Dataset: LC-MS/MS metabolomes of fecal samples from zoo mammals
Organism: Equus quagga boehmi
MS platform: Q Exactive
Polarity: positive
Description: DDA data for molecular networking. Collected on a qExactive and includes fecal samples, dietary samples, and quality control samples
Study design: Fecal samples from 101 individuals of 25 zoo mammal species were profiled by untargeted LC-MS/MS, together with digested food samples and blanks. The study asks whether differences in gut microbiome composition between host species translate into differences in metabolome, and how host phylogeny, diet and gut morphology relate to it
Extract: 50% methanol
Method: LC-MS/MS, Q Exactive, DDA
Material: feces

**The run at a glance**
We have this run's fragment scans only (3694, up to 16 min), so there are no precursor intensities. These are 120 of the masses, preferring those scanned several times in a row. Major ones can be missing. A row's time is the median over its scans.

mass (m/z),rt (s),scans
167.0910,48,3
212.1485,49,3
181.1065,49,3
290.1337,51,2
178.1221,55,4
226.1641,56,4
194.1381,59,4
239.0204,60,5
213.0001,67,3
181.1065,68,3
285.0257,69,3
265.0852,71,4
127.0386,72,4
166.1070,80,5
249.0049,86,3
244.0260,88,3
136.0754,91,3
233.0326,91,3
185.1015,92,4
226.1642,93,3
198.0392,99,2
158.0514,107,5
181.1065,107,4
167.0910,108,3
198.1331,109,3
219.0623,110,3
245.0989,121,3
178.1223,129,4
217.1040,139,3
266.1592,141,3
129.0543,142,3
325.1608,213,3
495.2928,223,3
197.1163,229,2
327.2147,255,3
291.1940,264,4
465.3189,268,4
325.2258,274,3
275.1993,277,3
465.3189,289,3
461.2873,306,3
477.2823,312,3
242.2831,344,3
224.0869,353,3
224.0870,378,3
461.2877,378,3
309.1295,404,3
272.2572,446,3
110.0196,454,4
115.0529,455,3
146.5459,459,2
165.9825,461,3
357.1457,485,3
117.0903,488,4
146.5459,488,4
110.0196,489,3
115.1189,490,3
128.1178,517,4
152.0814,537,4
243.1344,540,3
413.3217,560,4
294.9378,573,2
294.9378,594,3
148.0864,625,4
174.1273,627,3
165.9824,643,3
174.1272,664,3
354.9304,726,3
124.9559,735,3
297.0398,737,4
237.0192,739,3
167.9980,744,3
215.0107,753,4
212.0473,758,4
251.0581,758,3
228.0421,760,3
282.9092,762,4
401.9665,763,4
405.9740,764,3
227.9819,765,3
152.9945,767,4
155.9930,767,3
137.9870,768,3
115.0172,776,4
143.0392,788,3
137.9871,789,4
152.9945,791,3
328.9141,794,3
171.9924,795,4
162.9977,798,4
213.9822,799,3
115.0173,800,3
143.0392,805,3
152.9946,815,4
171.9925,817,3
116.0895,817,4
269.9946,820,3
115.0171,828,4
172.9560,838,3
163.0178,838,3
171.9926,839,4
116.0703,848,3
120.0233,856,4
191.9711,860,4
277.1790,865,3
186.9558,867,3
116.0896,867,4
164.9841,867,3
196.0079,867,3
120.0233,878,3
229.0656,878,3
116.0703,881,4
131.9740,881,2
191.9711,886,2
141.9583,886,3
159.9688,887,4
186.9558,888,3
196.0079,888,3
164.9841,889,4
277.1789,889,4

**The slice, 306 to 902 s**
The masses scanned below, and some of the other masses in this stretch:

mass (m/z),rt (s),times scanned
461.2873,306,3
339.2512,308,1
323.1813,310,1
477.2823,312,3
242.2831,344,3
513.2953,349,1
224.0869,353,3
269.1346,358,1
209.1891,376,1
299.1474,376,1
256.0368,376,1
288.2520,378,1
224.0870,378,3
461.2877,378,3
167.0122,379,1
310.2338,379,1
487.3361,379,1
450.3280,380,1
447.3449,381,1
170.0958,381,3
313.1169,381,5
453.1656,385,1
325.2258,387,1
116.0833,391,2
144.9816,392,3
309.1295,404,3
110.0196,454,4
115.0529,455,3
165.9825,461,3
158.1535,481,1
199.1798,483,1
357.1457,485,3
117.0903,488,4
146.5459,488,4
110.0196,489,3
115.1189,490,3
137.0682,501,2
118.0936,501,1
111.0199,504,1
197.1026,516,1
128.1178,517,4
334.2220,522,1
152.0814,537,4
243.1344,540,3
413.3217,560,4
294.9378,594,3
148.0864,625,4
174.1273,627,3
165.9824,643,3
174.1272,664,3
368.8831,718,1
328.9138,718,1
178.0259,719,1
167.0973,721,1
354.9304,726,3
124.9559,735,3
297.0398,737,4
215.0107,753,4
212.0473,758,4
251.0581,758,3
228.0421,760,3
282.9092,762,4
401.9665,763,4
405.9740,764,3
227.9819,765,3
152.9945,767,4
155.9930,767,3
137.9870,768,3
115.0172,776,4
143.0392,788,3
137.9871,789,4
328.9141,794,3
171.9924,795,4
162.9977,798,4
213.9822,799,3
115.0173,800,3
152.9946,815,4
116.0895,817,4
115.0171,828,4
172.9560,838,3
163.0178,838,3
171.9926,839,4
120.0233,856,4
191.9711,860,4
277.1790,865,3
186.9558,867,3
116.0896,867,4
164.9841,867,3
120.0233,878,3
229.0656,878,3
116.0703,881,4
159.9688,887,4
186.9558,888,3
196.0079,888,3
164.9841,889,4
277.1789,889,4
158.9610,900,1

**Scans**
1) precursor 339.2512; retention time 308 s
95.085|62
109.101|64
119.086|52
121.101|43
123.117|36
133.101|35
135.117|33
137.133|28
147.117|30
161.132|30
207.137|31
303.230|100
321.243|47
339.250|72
Precursor loses H2O to 321.243, 2 H2O to 303.230. By mass alone: 161.132 C12H17+, 147.117 C11H15+, 137.133 C10H17+, 135.117 C10H15+, 133.101 C10H13+, 123.117 C9H15+, 121.101 C9H13+, 119.086 C9H11+, 109.101 C8H13+, 95.085 C7H11+. No formula scored well. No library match.

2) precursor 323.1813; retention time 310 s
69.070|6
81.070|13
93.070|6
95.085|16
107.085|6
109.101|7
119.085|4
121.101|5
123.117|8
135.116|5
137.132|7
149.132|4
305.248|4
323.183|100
Likely formula C16H28O5 ([M+Na]+, ion C16H28NaO5+). This ion alone may not settle the call. Estimated probability 0.87.
Fragment ions:
  69.070: C5H9+
  81.070: C6H9+
  93.070: C7H9+
  95.085: C7H11+
  107.085: C8H11+
  109.101: C8H13+
  119.085: C9H11+
  121.101: C9H13+
  123.117: C9H15+
  135.116: C10H15+ loss of C6H13NaO5
  137.132: C10H17+ loss of C6H11NaO5
  149.132: C11H17+ loss of C5H11NaO5
  323.183: C16H28NaO5+ (precursor)

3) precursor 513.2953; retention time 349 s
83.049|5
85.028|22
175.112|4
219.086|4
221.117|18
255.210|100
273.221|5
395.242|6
Ranked ion formulas (unconfirmed): C27H46O7P+, score 0.54; C29H41N2O6+, score 0.10. The first would be C27H45O7P as [M+H]+. If C27H46O7P+: assigned product ions: 273.221 C19H29O+, 255.210 C19H27+, 221.117 C13H17O3+, 85.028 C4H5O2+, 83.049 C5H7O+. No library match.

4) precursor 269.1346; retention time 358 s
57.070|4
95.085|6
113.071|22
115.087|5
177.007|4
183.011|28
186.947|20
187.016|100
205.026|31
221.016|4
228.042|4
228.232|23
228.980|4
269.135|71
Best ion formula, uncertain: C12H22NaO5+. This spectrum alone may not be enough to confirm it. Some main peaks are unassigned, so the spectrum may be mixed.

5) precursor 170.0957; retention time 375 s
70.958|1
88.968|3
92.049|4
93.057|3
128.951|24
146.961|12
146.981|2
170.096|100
Best ion formula, uncertain: C12H12N+.

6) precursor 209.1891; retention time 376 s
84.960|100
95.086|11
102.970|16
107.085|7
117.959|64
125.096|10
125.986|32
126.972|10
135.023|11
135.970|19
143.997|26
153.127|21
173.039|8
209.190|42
Best ion formula, uncertain: C14H25O+. Some main peaks are unassigned, so the spectrum may be mixed.

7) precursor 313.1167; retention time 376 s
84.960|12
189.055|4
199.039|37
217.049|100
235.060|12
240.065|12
Ranked ion formulas (unconfirmed): C17H17N2O4+, score 0.78. The first would be C17H16N2O4 as [M+H]+. If C17H17N2O4+: assigned ions: 240.065 C14H10NO3+, 217.049 C12H9O4+, 199.039 C12H7O3+, 189.055 C11H9O3+. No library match.

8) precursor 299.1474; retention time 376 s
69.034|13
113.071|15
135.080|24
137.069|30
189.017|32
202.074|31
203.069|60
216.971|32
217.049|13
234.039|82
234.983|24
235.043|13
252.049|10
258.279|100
Best ion formula, uncertain: C15H23O6+. This scan alone may not settle the call. Some main peaks are unassigned, so the spectrum may be mixed.

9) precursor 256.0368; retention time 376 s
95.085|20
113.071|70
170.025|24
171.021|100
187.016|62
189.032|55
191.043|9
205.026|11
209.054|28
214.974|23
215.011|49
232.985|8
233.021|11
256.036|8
By mass alone: 113.071 C5H9N2O+. No formula scored well. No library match.

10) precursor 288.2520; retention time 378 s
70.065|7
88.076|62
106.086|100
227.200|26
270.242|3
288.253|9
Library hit: Lauryl diethanolamide; C16H33NO3; [M+H]+; CCCCCCCCCCCC(=O)N(CCO)CCO. Chain isomers are possible. Belongs to Lipids and lipid-like molecules / Fatty Acyls.
Fragment ions:
  70.065: C4H8N+
  88.076: C4H10NO+
  106.086: C4H12NO2+ loss of C12H22O
  227.200: C14H27O2+ loss of C2H7NO
  270.242: C16H32NO2+ loss of H2O
  288.253: C16H34NO3+ (precursor)

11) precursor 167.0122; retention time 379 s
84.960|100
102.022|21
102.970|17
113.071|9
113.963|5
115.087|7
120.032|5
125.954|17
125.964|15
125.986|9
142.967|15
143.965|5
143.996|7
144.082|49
Reads as calcium adduct ion (CaC5H7N2O2+). Estimated probability 0.60.

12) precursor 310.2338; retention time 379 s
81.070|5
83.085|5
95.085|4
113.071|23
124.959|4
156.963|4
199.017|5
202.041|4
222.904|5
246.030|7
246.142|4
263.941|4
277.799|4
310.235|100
Elutes with scan 10, and together they fit one molecule, C16H33NO3, as [M+H]+ there and [M+Na]+ here. Without that clue: By mass alone: 95.085 C7H11+, 83.085 C6H11+, 81.070 C6H9+. No formula scored well. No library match.

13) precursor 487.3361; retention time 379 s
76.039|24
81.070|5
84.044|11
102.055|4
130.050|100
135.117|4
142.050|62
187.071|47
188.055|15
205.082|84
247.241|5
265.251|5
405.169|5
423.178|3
Likely formula C25H46N2O7 ([M+H]+, ion C25H47N2O7+). Estimated probability 0.81. Likely class: Carboxylic acids and derivatives.
Fragment ions:
  76.039: C2H6NO2+
  81.070: C6H9+
  84.044: C4H6NO+
  102.055: C4H8NO2+
  130.050: C5H8NO3+
  135.117: C10H15+
  142.050: C6H8NO3+
  187.071: C7H11N2O4+
  188.055: C7H10NO5+
  205.082: C7H13N2O5+
  247.241: C18H31+
Ranked candidates for C25H46N2O7 [M+H]+:
  CCCCCCC(O)CCCCCCCCCCC(=O)NC(CCC(=O)NCC(=O)O)C(=O)O (in silico), p=0.17
  not listed, p=0.83

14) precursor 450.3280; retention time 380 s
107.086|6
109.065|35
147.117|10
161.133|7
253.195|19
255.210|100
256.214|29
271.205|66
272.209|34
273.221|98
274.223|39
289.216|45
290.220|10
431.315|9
Ion formula C27H45O5+; adduct and structure open. Estimated probability 0.97. Likely class: Steroids and steroid derivatives. What was isolated is the M+1 isotope of that ion.

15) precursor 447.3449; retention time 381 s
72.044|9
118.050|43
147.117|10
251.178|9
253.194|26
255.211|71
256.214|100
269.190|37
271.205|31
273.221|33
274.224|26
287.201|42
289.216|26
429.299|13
Best ion formula, uncertain: C28H47O4+. Some main peaks are unassigned, so the spectrum may be mixed.

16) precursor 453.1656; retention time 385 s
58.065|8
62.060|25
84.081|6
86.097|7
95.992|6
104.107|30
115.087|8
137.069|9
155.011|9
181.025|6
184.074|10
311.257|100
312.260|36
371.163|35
By mass alone: 115.087 C5H11N2O+, 104.107 C5H14NO+, 86.097 C5H12N+, 84.081 C5H10N+, 62.060 C2H8NO+, 58.065 C3H8N+. No formula scored well. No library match.

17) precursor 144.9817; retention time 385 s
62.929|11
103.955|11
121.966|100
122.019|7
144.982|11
Likely inorganic or metal-containing ion. Estimated probability 0.80.

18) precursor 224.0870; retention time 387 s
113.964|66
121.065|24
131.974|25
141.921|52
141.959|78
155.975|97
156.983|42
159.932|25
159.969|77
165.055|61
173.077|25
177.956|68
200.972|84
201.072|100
By mass alone: 121.065 C8H9O+. No formula scored well. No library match.

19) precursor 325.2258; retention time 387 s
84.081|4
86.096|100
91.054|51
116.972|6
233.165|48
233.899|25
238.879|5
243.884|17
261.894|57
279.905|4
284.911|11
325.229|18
[M]+ of C21H29N2O, probably Denatonium, CC[N+](CC)(CC(=O)Nc1c(C)cccc1C)Cc1ccccc1. Estimated probability 0.89. Likely class: Carboxylic acids and derivatives.
Fragment ions:
  84.081: C5H10N+
  86.096: C5H12N+
  91.054: C7H7+ benzyl/tropylium
  233.165: C14H21N2O+ loss of C7H8
  325.229: C21H29N2O+ (precursor)
Ranked candidates for C21H29N2O [M]+:
  Denatonium, CC[N+](CC)(CC(=O)Nc1c(C)cccc1C)Cc1ccccc1, p=0.89
  not listed, p=0.11

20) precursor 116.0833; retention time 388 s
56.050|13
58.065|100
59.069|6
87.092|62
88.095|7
By mass alone: 58.065 C3H8N+, 56.050 C3H6N+. No formula scored well. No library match.

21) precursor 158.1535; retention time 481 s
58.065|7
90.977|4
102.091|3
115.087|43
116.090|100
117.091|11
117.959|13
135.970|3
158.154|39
Ion formula C9H20NO+; adduct and structure open. This scan alone may not settle the call. Some main peaks are unassigned, so the spectrum may be mixed.

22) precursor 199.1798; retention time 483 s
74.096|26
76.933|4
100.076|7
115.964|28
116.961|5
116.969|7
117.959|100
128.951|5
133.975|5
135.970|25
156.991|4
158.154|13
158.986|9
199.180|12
Likely formula C11H22N2O ([M+H]+, ion C11H23N2O+). Some main peaks are unassigned, so the spectrum may be mixed.

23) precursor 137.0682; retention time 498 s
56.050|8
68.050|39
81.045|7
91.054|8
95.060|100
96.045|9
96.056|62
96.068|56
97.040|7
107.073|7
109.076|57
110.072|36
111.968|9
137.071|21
[M+Na]+ of C5H10N2O; best candidate, uncertain: 1,3-Dimethyl-2-imidazolidinone, CN1CCN(C)C1=O. This ion alone may not settle the call. Estimated probability 0.63.
Fragment ions:
  56.050: C3H6N+ loss of C2H4NNaO
  68.050: C4H6N+ loss of CH4NNaO
  81.045: C4H5N2+
  95.060: C5H7N2+
  96.045: C5H6NO+

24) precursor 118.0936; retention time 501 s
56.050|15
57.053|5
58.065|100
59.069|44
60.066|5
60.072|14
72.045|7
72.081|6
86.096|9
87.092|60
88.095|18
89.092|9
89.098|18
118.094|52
No formula scored well. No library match.

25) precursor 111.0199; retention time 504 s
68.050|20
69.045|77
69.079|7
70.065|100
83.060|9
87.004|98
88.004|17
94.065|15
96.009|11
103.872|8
No formula scored well. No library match.

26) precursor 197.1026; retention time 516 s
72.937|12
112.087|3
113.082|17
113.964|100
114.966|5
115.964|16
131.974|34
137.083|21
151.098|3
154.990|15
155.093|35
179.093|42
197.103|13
Ion formula C8H13N4O2+; adduct and structure open. This scan alone may not settle the call. Some main peaks are unassigned, so the spectrum may be mixed.

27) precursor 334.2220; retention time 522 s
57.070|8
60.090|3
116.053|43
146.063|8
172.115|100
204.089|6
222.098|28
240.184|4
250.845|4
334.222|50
By mass alone: 57.070 C4H9+. Ranked ion formulas (unconfirmed): C17H36NOS2+, score 0.26. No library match.

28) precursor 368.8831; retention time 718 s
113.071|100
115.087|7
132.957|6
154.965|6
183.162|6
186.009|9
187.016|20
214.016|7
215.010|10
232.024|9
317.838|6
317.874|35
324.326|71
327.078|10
By mass alone: 115.087 C5H11N2O+, 113.071 C5H9N2O+. No formula scored well. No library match.

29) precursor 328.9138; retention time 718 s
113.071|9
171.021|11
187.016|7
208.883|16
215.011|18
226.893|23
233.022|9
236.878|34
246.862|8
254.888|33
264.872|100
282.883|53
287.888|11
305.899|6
Likely inorganic or metal-containing ion. Estimated probability 0.80.

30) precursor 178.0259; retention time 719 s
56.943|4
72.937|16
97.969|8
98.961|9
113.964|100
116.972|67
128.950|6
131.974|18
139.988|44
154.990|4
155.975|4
Likely inorganic or metal-containing ion. Estimated probability 0.80.

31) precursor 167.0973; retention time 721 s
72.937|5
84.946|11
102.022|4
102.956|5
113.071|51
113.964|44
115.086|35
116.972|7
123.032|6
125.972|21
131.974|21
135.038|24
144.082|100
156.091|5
No formula scored well. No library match.

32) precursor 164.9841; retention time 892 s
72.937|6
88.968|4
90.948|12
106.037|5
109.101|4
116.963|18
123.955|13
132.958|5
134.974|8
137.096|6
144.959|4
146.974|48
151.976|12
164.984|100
Likely inorganic or metal-containing ion. Estimated probability 0.80.

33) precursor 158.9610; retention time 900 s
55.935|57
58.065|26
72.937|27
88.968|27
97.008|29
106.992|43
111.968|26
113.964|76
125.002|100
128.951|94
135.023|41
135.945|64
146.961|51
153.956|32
Likely inorganic or metal-containing ion. Estimated probability 0.80.

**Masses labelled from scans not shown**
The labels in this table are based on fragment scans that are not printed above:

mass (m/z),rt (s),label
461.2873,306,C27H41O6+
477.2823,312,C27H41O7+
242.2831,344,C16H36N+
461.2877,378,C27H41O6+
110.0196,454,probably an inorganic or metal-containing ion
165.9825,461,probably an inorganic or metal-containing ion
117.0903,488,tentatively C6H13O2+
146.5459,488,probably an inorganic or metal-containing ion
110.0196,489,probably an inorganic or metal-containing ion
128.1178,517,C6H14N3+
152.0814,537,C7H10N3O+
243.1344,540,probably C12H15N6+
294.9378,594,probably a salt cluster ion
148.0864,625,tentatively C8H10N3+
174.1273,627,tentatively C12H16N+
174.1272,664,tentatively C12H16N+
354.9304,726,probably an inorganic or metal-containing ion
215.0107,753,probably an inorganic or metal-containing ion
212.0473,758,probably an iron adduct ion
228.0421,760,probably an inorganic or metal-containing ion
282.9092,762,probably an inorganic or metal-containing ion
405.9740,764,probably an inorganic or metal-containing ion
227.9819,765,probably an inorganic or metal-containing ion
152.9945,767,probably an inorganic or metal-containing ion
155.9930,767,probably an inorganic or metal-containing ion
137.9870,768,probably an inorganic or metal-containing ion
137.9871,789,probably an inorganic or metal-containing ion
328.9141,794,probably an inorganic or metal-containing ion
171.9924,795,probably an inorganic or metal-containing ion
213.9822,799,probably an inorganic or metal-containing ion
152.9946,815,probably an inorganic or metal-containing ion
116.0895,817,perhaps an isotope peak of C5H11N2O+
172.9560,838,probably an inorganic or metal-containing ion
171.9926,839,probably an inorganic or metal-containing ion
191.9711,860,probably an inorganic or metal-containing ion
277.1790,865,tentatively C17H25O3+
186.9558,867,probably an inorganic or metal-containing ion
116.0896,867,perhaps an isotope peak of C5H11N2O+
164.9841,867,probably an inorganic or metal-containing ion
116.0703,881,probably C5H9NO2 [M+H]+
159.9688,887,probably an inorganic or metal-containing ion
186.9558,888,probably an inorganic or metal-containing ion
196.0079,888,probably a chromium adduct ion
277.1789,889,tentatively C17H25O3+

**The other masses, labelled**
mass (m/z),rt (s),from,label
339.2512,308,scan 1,unknown
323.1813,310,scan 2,probably C16H28O5 [M+Na]+
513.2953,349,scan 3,unknown
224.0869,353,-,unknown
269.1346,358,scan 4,tentatively C12H22NaO5+ (the spectrum may be mixed)
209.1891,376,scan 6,tentatively C14H25O+ (the spectrum may be mixed)
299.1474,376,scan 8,tentatively C15H23O6+ (the spectrum may be mixed)
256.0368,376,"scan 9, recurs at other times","unknown (perhaps background, or a peak's tail)"
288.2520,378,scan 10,"putatively Lauryl diethanolamide or an isomer, C16H33NO3 [M+H]+, usually a lab contaminant"
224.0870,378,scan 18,unknown
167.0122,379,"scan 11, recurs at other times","probably a calcium adduct ion (perhaps background, or a peak's tail)"
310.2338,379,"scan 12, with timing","probably [M+Na]+ of the molecule that gives 288.2520 (putatively Lauryl diethanolamide or an isomer), usually a lab contaminant"
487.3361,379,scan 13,probably C25H46N2O7 [M+H]+
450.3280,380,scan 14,perhaps an isotope peak of C27H45O5+
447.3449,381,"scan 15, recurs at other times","tentatively C28H47O4+ (the spectrum may be mixed) (perhaps background, or a peak's tail)"
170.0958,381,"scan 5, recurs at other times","tentatively C12H12N+ (perhaps background, or a peak's tail)"
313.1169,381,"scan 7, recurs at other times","unknown (perhaps background, or a peak's tail)"
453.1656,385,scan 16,unknown
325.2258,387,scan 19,"likely Denatonium, C21H29N2O [M]+, usually a lab contaminant"
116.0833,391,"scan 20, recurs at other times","unknown (perhaps background, or a peak's tail)"
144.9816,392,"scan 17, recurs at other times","probably an inorganic or metal-containing ion (perhaps background, or a peak's tail)"
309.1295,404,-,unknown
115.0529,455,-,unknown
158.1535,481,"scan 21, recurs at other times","probably C9H20NO+ (the spectrum may be mixed) (perhaps background, or a peak's tail)"
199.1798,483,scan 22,probably C11H22N2O [M+H]+ (the spectrum may be mixed)
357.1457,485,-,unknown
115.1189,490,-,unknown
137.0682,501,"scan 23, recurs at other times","tentatively 1,3-Dimethyl-2-imidazolidinone, C5H10N2O [M+Na]+ (perhaps background, or a peak's tail)"
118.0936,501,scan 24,unknown
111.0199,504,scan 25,unknown
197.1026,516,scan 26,probably C8H13N4O2+ (the spectrum may be mixed)
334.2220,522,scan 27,unknown
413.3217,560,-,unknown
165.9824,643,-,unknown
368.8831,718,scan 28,unknown
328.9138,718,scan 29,probably an inorganic or metal-containing ion
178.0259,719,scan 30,probably an inorganic or metal-containing ion
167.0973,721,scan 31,unknown
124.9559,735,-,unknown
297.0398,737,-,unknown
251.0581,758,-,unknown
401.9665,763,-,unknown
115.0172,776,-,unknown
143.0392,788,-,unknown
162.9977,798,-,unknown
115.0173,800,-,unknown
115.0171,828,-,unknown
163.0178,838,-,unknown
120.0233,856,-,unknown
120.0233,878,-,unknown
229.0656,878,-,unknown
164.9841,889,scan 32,probably an inorganic or metal-containing ion
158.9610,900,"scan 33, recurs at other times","probably an inorganic or metal-containing ion (perhaps background, or a peak's tail)"

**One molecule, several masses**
- At 378 s, 2 masses probably come from one molecule, putatively Lauryl diethanolamide or an isomer (C16H33NO3), usually a lab contaminant: 288.2520 [M+H]+ and 310.2338 [M+Na]+.